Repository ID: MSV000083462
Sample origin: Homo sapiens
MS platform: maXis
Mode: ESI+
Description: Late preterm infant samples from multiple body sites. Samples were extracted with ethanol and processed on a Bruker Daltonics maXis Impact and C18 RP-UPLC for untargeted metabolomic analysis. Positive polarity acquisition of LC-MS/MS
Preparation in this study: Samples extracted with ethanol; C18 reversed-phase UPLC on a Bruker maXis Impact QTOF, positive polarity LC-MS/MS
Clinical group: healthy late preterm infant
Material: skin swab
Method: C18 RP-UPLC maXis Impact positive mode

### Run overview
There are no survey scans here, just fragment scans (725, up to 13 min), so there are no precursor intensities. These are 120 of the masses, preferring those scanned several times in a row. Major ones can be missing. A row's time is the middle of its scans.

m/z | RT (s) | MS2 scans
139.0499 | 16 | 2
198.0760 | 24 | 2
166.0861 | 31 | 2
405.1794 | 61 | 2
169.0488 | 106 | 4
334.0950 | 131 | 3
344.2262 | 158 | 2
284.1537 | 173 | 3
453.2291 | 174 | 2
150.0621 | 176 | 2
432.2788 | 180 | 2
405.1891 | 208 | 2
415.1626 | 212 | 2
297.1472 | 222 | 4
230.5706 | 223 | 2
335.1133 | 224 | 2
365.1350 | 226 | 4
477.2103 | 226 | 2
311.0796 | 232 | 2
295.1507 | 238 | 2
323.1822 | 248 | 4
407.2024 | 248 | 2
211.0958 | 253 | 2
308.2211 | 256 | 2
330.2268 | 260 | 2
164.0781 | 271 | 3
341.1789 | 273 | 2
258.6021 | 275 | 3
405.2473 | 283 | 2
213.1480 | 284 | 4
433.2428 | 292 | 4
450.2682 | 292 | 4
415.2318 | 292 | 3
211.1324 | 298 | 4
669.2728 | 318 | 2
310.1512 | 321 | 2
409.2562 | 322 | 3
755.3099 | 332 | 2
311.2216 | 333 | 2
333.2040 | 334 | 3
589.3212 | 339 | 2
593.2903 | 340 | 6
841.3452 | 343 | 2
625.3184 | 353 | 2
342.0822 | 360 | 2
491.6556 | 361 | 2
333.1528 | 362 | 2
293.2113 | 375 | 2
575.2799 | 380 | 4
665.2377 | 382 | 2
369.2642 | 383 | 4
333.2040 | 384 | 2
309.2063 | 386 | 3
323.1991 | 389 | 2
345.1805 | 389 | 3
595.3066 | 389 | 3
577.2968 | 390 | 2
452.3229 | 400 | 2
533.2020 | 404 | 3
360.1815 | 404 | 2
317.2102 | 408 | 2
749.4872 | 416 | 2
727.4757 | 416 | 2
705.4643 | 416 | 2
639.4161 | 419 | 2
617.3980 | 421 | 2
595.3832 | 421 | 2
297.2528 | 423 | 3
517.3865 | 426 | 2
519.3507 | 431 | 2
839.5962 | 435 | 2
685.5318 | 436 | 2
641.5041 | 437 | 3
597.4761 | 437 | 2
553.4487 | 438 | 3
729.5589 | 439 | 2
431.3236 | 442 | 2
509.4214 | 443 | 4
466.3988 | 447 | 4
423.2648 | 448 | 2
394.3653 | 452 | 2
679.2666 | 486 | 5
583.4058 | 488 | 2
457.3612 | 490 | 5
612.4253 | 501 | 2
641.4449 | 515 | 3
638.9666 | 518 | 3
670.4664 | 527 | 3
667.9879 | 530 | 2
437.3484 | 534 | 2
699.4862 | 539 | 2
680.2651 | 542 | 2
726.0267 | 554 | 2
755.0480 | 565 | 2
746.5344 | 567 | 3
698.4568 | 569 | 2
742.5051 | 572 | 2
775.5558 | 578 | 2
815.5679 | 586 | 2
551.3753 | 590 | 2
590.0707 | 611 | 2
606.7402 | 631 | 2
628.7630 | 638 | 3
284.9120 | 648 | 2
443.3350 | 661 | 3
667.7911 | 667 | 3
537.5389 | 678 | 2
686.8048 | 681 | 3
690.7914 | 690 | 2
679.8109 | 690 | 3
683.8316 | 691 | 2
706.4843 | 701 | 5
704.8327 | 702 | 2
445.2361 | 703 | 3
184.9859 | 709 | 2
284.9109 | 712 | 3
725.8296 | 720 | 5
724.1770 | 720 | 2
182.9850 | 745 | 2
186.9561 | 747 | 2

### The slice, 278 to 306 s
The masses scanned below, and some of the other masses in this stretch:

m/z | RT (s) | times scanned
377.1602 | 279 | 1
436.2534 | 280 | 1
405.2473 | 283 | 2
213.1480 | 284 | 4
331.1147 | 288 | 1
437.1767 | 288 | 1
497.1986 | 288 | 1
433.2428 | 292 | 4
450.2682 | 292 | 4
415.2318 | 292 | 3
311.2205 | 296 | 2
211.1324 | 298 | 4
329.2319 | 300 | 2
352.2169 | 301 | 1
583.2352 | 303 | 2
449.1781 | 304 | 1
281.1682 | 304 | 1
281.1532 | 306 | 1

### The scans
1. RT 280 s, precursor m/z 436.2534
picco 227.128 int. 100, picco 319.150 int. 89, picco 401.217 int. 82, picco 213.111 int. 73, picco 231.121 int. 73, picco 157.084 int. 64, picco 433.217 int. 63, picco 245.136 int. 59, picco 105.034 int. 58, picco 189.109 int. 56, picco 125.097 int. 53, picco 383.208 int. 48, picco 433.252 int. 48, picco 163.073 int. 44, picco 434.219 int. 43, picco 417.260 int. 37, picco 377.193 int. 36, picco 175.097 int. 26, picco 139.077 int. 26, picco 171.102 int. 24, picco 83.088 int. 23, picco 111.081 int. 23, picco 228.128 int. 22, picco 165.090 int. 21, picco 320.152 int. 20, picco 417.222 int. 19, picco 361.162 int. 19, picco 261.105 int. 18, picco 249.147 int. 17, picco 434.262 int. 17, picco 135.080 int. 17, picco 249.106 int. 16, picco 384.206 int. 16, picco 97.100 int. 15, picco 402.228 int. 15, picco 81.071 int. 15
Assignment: Tentative composition C20H38NO9+.
Assigned peaks: m/z 81.071 C6H9+; m/z 97.100 C7H13+; m/z 105.034 C7H5O+; m/z 111.081 C7H11O+; m/z 125.097 C8H13O+; m/z 135.080 C9H11O+; m/z 139.077 C8H11O2+; m/z 157.084 C8H13O3+; m/z 165.090 C10H13O2+; m/z 171.102 C9H15O3+; m/z 175.097 C8H15O4+; m/z 213.111 C11H17O4+; m/z 227.128 C12H19O4+; m/z 231.121 C11H19O5+; m/z 245.136 C12H21O5+; m/z 383.208 C20H31O7+ (2 H2O + NH3 lost); m/z 384.206 C19H30NO7+; m/z 401.217 C20H33O8+ (H2O + NH3 lost)

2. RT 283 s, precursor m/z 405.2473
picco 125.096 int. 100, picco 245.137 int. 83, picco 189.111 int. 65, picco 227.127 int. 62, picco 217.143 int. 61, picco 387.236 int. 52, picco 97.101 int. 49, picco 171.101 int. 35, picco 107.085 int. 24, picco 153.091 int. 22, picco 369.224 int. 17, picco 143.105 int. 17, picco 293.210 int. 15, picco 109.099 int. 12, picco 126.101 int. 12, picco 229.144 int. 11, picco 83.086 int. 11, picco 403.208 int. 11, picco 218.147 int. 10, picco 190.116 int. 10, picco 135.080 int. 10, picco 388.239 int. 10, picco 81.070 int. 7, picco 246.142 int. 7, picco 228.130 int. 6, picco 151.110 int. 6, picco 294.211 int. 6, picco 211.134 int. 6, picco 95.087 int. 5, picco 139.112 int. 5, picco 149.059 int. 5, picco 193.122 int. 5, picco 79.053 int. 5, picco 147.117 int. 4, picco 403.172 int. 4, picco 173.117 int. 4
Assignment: Tentative composition C20H37O8+.
Assigned peaks: m/z 79.053 C6H7+; m/z 81.070 C6H9+; m/z 83.086 C6H11+; m/z 95.087 C7H11+; m/z 97.101 C7H13+; m/z 107.085 C8H11+; m/z 125.096 C8H13O+; m/z 135.080 C9H11O+; m/z 139.112 C9H15O+; m/z 143.105 C8H15O2+; m/z 147.117 C11H15+; m/z 149.059 C9H9O2+; m/z 153.091 C9H13O2+; m/z 171.101 C9H15O3+; m/z 189.111 C9H17O4+; m/z 193.122 C12H17O2+; m/z 211.134 C12H19O3+; m/z 217.143 C11H21O4+; m/z 227.127 C12H19O4+; m/z 229.144 C12H21O4+; m/z 245.137 C12H21O5+; m/z 293.210 C18H29O3+; m/z 369.224 C20H33O6+ (2 H2O lost); m/z 387.236 C20H35O7+ (H2O lost)

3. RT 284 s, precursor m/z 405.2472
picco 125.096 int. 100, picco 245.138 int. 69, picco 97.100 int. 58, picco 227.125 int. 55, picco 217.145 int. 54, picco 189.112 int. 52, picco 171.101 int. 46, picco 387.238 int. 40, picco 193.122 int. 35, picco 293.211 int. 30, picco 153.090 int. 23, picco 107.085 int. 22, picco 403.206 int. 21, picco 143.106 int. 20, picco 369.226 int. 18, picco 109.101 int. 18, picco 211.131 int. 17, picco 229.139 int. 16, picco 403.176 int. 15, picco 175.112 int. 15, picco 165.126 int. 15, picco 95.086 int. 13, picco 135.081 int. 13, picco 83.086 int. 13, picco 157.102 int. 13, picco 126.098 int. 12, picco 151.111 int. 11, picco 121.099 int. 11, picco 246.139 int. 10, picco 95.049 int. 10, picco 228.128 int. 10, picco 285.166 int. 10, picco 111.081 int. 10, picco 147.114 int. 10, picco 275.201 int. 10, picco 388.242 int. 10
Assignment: Tentative composition C20H37O8+.
Assigned peaks: m/z 83.086 C6H11+; m/z 95.049 C6H7O+; m/z 95.086 C7H11+; m/z 97.100 C7H13+; m/z 107.085 C8H11+; m/z 109.101 C8H13+; m/z 111.081 C7H11O+; m/z 125.096 C8H13O+; m/z 135.081 C9H11O+; m/z 143.106 C8H15O2+; m/z 151.111 C10H15O+; m/z 153.090 C9H13O2+; m/z 157.102 C12H13+; m/z 165.126 C11H17O+; m/z 171.101 C9H15O3+; m/z 175.112 C12H15O+; m/z 189.112 C9H17O4+; m/z 193.122 C12H17O2+; m/z 211.131 C12H19O3+; m/z 217.145 C11H21O4+; m/z 245.138 C12H21O5+; m/z 275.201 C18H27O2+; m/z 293.211 C18H29O3+; m/z 369.226 C20H33O6+ (2 H2O lost); m/z 387.238 C20H35O7+ (H2O lost)

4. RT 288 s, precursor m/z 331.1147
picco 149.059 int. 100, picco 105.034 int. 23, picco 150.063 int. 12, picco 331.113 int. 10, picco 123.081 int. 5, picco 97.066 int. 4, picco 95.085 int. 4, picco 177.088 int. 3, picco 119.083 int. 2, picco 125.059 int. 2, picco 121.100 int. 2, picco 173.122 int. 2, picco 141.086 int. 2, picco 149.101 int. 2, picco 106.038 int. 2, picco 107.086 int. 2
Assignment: C16H20NaO6+; most likely C16H20O6 as [M+Na]+. No structure assigned. Estimated probability 0.81.
Assigned peaks: m/z 97.066 C6H9O+; m/z 105.034 C7H5O+; m/z 123.081 C8H11O+; m/z 331.113 C16H20NaO6+ precursor
Possible structures for C16H20O6 [M+Na]+ (probability): 2-[2-(2-prop-2-enoyloxyethoxy)ethoxy]ethyl benzoate, C=CC(=O)OCCOCCOCCOC(=O)c1ccccc1: 0.09; CCOC(=O)CC1(C2(c3ccccc3)OCCO2)OCCO1: 0.08; something else: 0.83

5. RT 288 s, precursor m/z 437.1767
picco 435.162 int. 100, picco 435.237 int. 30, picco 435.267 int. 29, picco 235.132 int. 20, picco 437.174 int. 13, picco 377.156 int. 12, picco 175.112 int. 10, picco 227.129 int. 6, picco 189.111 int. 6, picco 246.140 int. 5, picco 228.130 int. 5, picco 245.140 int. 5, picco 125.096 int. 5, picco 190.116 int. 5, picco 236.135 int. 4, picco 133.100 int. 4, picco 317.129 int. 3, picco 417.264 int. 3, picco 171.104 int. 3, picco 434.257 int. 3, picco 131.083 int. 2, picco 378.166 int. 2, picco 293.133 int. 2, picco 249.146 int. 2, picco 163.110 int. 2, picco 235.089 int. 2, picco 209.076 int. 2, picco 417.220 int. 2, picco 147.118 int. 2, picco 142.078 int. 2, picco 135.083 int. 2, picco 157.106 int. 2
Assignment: C20H30NaO9+; most likely C20H30O9 as [M+Na]+. No structure assigned.

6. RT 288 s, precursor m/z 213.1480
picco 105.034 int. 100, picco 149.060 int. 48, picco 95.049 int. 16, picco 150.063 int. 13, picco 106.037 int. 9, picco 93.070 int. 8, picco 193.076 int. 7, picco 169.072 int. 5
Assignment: Ion formula C12H21O3+; adduct and structure open. A better scan would help confirm this. Estimated probability 0.97.
Assigned peaks: m/z 93.070 C7H9+; m/z 95.049 C6H7O+; m/z 105.034 C7H5O+

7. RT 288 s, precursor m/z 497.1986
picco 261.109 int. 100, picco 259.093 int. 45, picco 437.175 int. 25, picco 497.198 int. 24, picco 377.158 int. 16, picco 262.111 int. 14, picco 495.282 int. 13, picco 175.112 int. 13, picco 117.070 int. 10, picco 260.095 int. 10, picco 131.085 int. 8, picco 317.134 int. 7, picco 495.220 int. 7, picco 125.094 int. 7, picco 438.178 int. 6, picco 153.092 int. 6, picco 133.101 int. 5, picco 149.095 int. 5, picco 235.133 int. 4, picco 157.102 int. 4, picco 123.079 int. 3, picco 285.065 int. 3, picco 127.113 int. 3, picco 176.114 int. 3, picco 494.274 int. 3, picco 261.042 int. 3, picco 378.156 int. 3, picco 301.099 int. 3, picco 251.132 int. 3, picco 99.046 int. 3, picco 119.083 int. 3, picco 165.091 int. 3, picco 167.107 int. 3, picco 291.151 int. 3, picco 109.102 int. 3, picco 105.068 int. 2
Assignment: Tentative composition C22H34NaO11+. A better scan would help confirm this. Estimated probability 0.77.
Assigned peaks: m/z 125.094 C6H14NaO+; m/z 153.092 C9H13O2+; m/z 259.093 C13H16NaO4+; m/z 261.109 C13H18NaO4+; m/z 317.134 C16H22NaO5+; m/z 437.175 C20H30NaO9+ (C2H4O2 lost); m/z 497.198 C22H34NaO11+ precursor

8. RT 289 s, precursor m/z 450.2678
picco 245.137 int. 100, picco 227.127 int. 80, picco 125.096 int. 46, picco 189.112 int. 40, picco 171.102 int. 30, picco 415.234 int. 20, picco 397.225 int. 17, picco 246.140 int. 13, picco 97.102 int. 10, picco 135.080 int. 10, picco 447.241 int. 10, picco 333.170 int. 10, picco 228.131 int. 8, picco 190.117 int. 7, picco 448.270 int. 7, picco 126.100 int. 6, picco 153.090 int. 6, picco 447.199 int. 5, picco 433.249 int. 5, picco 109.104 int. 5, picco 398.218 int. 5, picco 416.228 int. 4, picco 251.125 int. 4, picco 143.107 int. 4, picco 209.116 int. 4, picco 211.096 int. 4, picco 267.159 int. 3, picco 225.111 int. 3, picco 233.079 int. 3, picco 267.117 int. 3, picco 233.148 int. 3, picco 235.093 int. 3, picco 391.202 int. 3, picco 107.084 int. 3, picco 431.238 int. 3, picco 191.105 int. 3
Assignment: Tentative composition C21H40NO9+.
Assigned peaks: m/z 97.102 C7H13+; m/z 125.096 C8H13O+; m/z 135.080 C9H11O+; m/z 143.107 C8H15O2+; m/z 153.090 C9H13O2+; m/z 171.102 C9H15O3+; m/z 189.112 C9H17O4+; m/z 209.116 C12H17O3+; m/z 227.127 C12H19O4+; m/z 245.137 C12H21O5+; m/z 333.170 C19H25O5+; m/z 397.225 C21H33O7+ (2 H2O + NH3 lost); m/z 398.218 C20H32NO7+; m/z 415.234 C21H35O8+ (H2O + NH3 lost); m/z 416.228 C20H34NO8+

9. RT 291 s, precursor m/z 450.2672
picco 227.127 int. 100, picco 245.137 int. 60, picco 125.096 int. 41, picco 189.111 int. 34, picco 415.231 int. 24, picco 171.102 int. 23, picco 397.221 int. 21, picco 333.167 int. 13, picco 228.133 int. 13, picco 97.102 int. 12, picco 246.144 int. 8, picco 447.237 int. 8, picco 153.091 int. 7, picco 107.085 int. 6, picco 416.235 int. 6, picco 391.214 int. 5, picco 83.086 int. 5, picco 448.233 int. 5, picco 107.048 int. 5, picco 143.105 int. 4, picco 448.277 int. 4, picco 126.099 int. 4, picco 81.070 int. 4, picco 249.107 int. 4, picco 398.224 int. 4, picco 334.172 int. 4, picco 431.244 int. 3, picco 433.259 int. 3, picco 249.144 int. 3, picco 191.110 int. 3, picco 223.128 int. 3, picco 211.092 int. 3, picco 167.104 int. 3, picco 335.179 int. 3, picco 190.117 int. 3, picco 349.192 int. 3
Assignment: Tentative composition C21H40NO9+.
Assigned peaks: m/z 81.070 C6H9+; m/z 83.086 C6H11+; m/z 97.102 C7H13+; m/z 107.048 C7H7O+; m/z 107.085 C8H11+; m/z 125.096 C8H13O+; m/z 143.105 C8H15O2+; m/z 153.091 C9H13O2+; m/z 171.102 C9H15O3+; m/z 189.111 C9H17O4+; m/z 227.127 C12H19O4+; m/z 245.137 C12H21O5+; m/z 333.167 C19H25O5+; m/z 397.221 C21H33O7+ (2 H2O + NH3 lost); m/z 415.231 C21H35O8+ (H2O + NH3 lost)

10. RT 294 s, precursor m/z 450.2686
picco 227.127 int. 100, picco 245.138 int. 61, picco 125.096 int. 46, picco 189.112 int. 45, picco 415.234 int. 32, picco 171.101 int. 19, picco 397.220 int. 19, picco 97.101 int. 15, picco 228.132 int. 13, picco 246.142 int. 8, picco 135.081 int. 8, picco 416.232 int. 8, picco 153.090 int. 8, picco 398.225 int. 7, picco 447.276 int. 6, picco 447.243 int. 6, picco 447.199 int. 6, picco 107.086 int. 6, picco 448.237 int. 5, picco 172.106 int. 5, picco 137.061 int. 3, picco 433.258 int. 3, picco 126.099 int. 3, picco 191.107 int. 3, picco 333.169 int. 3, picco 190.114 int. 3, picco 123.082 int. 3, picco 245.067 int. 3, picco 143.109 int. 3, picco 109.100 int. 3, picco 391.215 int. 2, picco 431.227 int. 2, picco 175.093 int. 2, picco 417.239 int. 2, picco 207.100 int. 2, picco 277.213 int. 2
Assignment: Tentative composition C21H40NO9+.
Assigned peaks: m/z 97.101 C7H13+; m/z 107.086 C8H11+; m/z 125.096 C8H13O+; m/z 135.081 C9H11O+; m/z 153.090 C9H13O2+; m/z 171.101 C9H15O3+; m/z 189.112 C9H17O4+; m/z 227.127 C12H19O4+; m/z 245.138 C12H21O5+; m/z 397.220 C21H33O7+ (2 H2O + NH3 lost); m/z 415.234 C21H35O8+ (H2O + NH3 lost); m/z 416.232 C20H34NO8+

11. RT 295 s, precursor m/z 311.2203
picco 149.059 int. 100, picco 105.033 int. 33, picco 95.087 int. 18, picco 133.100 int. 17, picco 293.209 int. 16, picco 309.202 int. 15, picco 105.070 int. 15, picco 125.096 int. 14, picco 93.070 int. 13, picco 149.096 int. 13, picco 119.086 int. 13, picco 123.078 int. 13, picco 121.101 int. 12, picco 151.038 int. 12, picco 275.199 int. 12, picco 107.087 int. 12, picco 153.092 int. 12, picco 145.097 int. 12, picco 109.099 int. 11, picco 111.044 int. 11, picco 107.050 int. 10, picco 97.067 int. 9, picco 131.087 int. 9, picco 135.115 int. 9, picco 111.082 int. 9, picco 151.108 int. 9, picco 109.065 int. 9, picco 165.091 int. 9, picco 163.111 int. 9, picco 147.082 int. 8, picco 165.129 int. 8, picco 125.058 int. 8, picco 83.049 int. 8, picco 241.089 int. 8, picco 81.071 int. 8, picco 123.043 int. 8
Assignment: Tentative composition C18H31O4+. Estimated probability 0.81.
Assigned peaks: m/z 81.071 C6H9+; m/z 83.049 C5H7O+; m/z 93.070 C7H9+; m/z 95.087 C7H11+; m/z 105.033 C7H5O+; m/z 105.070 C8H9+; m/z 107.050 C7H7O+; m/z 107.087 C8H11+; m/z 109.065 C7H9O+; m/z 111.044 C6H7O2+; m/z 111.082 C7H11O+; m/z 119.086 C9H11+; m/z 121.101 C9H13+; m/z 123.043 C7H7O2+; m/z 125.096 C8H13O+; m/z 131.087 C10H11+; m/z 133.100 C10H13+; m/z 147.082 C10H11O+; m/z 149.059 C9H9O2+; m/z 149.096 C10H13O+; m/z 151.038 C8H7O3+; m/z 153.092 C9H13O2+; m/z 163.111 C11H15O+; m/z 165.091 C10H13O2+; m/z 165.129 C11H17O+; m/z 275.199 C18H27O2+ (2 H2O lost); m/z 293.209 C18H29O3+ (H2O lost)

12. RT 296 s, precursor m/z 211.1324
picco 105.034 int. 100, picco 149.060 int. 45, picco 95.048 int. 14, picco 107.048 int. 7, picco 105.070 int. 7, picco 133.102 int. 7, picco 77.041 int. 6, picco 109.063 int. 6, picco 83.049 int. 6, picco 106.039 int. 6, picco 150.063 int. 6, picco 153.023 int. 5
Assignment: C12H19O3+; most likely C12H18O3 as [M+H]+. No structure assigned. Estimated probability 0.84.
Assigned peaks: m/z 77.041 C6H5+; m/z 83.049 C5H7O+; m/z 95.048 C6H7O+; m/z 105.034 C7H5O+; m/z 105.070 C8H9+; m/z 107.048 C7H7O+; m/z 133.102 C10H13+ (C2H6O3 lost); m/z 149.060 C9H9O2+

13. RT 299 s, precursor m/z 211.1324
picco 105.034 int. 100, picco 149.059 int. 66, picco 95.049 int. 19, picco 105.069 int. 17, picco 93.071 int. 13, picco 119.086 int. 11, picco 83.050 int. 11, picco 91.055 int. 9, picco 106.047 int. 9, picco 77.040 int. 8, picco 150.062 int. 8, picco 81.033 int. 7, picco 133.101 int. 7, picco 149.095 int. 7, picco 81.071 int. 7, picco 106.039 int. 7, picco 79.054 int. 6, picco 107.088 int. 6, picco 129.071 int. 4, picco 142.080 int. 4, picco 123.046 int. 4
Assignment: C12H19O3+; most likely C12H18O3 as [M+H]+. No structure assigned. Estimated probability 0.84.
Assigned peaks: m/z 77.040 C6H5+; m/z 79.054 C6H7+; m/z 81.033 C5H5O+; m/z 81.071 C6H9+; m/z 83.050 C5H7O+; m/z 91.055 C7H7+; m/z 93.071 C7H9+; m/z 95.049 C6H7O+; m/z 105.034 C7H5O+; m/z 105.069 C8H9+; m/z 119.086 C9H11+ (C3H8O3 lost); m/z 129.071 C10H9+; m/z 133.101 C10H13+ (C2H6O3 lost); m/z 149.059 C9H9O2+; m/z 149.095 C10H13O+ (C2H6O2 lost)

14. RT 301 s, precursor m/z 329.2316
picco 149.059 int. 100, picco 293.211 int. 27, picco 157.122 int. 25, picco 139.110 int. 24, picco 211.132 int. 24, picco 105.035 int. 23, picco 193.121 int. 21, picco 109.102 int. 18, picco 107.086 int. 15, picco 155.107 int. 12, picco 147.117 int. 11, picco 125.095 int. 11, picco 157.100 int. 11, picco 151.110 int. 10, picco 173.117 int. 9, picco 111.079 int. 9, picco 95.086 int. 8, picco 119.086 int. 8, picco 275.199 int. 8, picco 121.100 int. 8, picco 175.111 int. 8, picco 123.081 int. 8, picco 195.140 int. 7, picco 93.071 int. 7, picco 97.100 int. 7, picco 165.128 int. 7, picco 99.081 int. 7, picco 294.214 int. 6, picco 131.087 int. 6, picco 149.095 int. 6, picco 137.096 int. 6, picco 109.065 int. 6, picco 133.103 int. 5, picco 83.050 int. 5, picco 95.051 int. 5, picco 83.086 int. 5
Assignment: A weak lead: FA 18:2;O3, C18H32O5, [M+H]+. Estimated probability 0.58.
Assigned peaks: m/z 83.050 C5H7O+; m/z 83.086 C6H11+; m/z 93.071 C7H9+; m/z 95.086 C7H11+; m/z 97.100 C7H13+; m/z 99.081 C6H11O+; m/z 105.035 C7H5O+; m/z 107.086 C8H11+; m/z 109.065 C7H9O+; m/z 109.102 C8H13+; m/z 111.079 C7H11O+; m/z 119.086 C9H11+; m/z 121.100 C9H13+; m/z 123.081 C8H11O+; m/z 125.095 C8H13O+; m/z 131.087 C10H11+; m/z 133.103 C10H13+; m/z 137.096 C9H13O+; m/z 139.110 C9H15O+; m/z 147.117 C11H15+; m/z 149.059 C9H9O2+; m/z 149.095 C10H13O+; m/z 155.107 C9H15O2+; m/z 157.100 C12H13+; m/z 157.122 C9H17O2+; m/z 165.128 C11H17O+; m/z 173.117 C9H17O3+; m/z 175.111 C12H15O+; m/z 195.140 C12H19O2+; m/z 211.132 C12H19O3+; m/z 275.199 C18H27O2+ (3 H2O lost); m/z 293.211 C18H29O3+ (2 H2O lost)

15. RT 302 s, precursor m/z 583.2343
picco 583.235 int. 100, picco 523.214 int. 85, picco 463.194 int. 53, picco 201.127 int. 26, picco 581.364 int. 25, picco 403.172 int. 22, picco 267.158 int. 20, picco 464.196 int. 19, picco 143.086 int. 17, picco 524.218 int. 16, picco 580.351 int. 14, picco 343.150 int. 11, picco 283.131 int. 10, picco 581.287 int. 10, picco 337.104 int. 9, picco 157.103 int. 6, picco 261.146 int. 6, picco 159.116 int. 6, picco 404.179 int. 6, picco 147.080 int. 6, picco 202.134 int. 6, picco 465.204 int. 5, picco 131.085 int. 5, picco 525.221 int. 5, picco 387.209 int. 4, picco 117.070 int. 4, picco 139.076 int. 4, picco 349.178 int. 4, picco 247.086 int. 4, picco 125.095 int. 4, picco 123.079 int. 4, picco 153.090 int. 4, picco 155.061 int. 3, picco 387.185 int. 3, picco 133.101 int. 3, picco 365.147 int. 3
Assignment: Tentative composition C26H40NaO13+. Estimated probability 0.58.
Assigned peaks: m/z 117.070 C9H9+; m/z 139.076 C8H11O2+; m/z 143.086 C11H11+; m/z 343.150 C18H24NaO5+; m/z 349.178 C23H25O3+; m/z 403.172 C20H28NaO7+; m/z 523.214 C24H36NaO11+ (C2H4O2 lost); m/z 583.235 C26H40NaO13+ precursor

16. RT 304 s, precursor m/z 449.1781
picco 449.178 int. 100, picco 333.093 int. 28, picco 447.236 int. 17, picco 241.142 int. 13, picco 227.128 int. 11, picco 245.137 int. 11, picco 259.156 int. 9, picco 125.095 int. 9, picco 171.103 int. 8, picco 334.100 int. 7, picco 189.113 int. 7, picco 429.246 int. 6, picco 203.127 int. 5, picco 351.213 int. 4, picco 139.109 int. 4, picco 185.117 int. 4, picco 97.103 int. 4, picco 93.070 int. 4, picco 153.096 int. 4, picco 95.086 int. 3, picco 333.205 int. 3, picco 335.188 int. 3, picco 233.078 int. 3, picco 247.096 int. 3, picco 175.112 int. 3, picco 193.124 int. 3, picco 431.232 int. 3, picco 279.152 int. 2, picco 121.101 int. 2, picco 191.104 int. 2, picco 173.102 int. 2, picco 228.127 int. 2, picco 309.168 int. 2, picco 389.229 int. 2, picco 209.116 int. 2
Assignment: Tentative composition C21H30NaO9+. Estimated probability 0.63.
Assigned peaks: m/z 93.070 C7H9+; m/z 95.086 C7H11+; m/z 97.103 C7H13+; m/z 121.101 C9H13+; m/z 139.109 C7H16NaO+; m/z 171.103 C9H15O3+; m/z 175.112 C12H15O+; m/z 189.113 C9H17O4+; m/z 191.104 C10H16NaO2+; m/z 193.124 C12H17O2+; m/z 203.127 C10H19O4+; m/z 233.078 C11H14NaO4+; m/z 259.156 C13H23O5+; m/z 333.093 C15H18NaO7+; m/z 335.188 C19H27O5+; m/z 449.178 C21H30NaO9+ precursor

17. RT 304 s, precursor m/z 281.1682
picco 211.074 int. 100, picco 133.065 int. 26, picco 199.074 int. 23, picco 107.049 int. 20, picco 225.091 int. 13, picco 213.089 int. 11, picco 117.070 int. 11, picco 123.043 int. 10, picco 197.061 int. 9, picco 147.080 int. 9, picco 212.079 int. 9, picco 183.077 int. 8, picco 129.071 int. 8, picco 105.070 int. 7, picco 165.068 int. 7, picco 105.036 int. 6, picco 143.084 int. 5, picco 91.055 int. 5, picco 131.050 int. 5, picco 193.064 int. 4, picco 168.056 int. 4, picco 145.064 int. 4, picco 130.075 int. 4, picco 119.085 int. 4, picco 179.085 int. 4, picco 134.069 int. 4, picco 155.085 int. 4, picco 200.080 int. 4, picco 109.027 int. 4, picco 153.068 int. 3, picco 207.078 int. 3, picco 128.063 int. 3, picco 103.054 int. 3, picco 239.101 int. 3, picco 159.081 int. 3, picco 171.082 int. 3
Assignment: Tentative composition C18H21N2O+. A better scan would help confirm this. Much of the strong signal is not assigned to this ion.

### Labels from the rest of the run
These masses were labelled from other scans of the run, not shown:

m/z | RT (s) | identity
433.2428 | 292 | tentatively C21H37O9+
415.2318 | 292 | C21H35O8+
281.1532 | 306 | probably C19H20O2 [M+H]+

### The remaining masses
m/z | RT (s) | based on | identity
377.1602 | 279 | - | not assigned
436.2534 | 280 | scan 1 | tentatively C20H38NO9+
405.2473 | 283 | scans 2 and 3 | tentatively C20H37O8+
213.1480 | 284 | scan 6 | probably C12H21O3+
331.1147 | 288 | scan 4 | probably C16H20O6 [M+Na]+
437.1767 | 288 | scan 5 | probably C20H30O9 [M+Na]+
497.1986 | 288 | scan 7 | tentatively C22H34NaO11+
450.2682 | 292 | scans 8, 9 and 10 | tentatively C21H40NO9+
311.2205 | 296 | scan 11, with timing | probably [M+H-H2O]+ of the molecule that gives 329.2319 (tentatively FA 18:2;O3)
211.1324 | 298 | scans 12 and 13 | probably C12H18O3 [M+H]+
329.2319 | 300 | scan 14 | tentatively FA 18:2;O3, C18H32O5 [M+H]+
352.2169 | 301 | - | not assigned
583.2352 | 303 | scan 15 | tentatively C26H40NaO13+
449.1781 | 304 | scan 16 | tentatively C21H30NaO9+
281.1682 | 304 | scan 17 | tentatively C18H21N2O+ (the spectrum may be mixed)

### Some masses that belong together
- At 300 s, 2 masses probably come from one molecule, tentatively FA 18:2;O3 (C18H32O5): 329.2319 [M+H]+ and 311.2205 [M+H-H2O]+.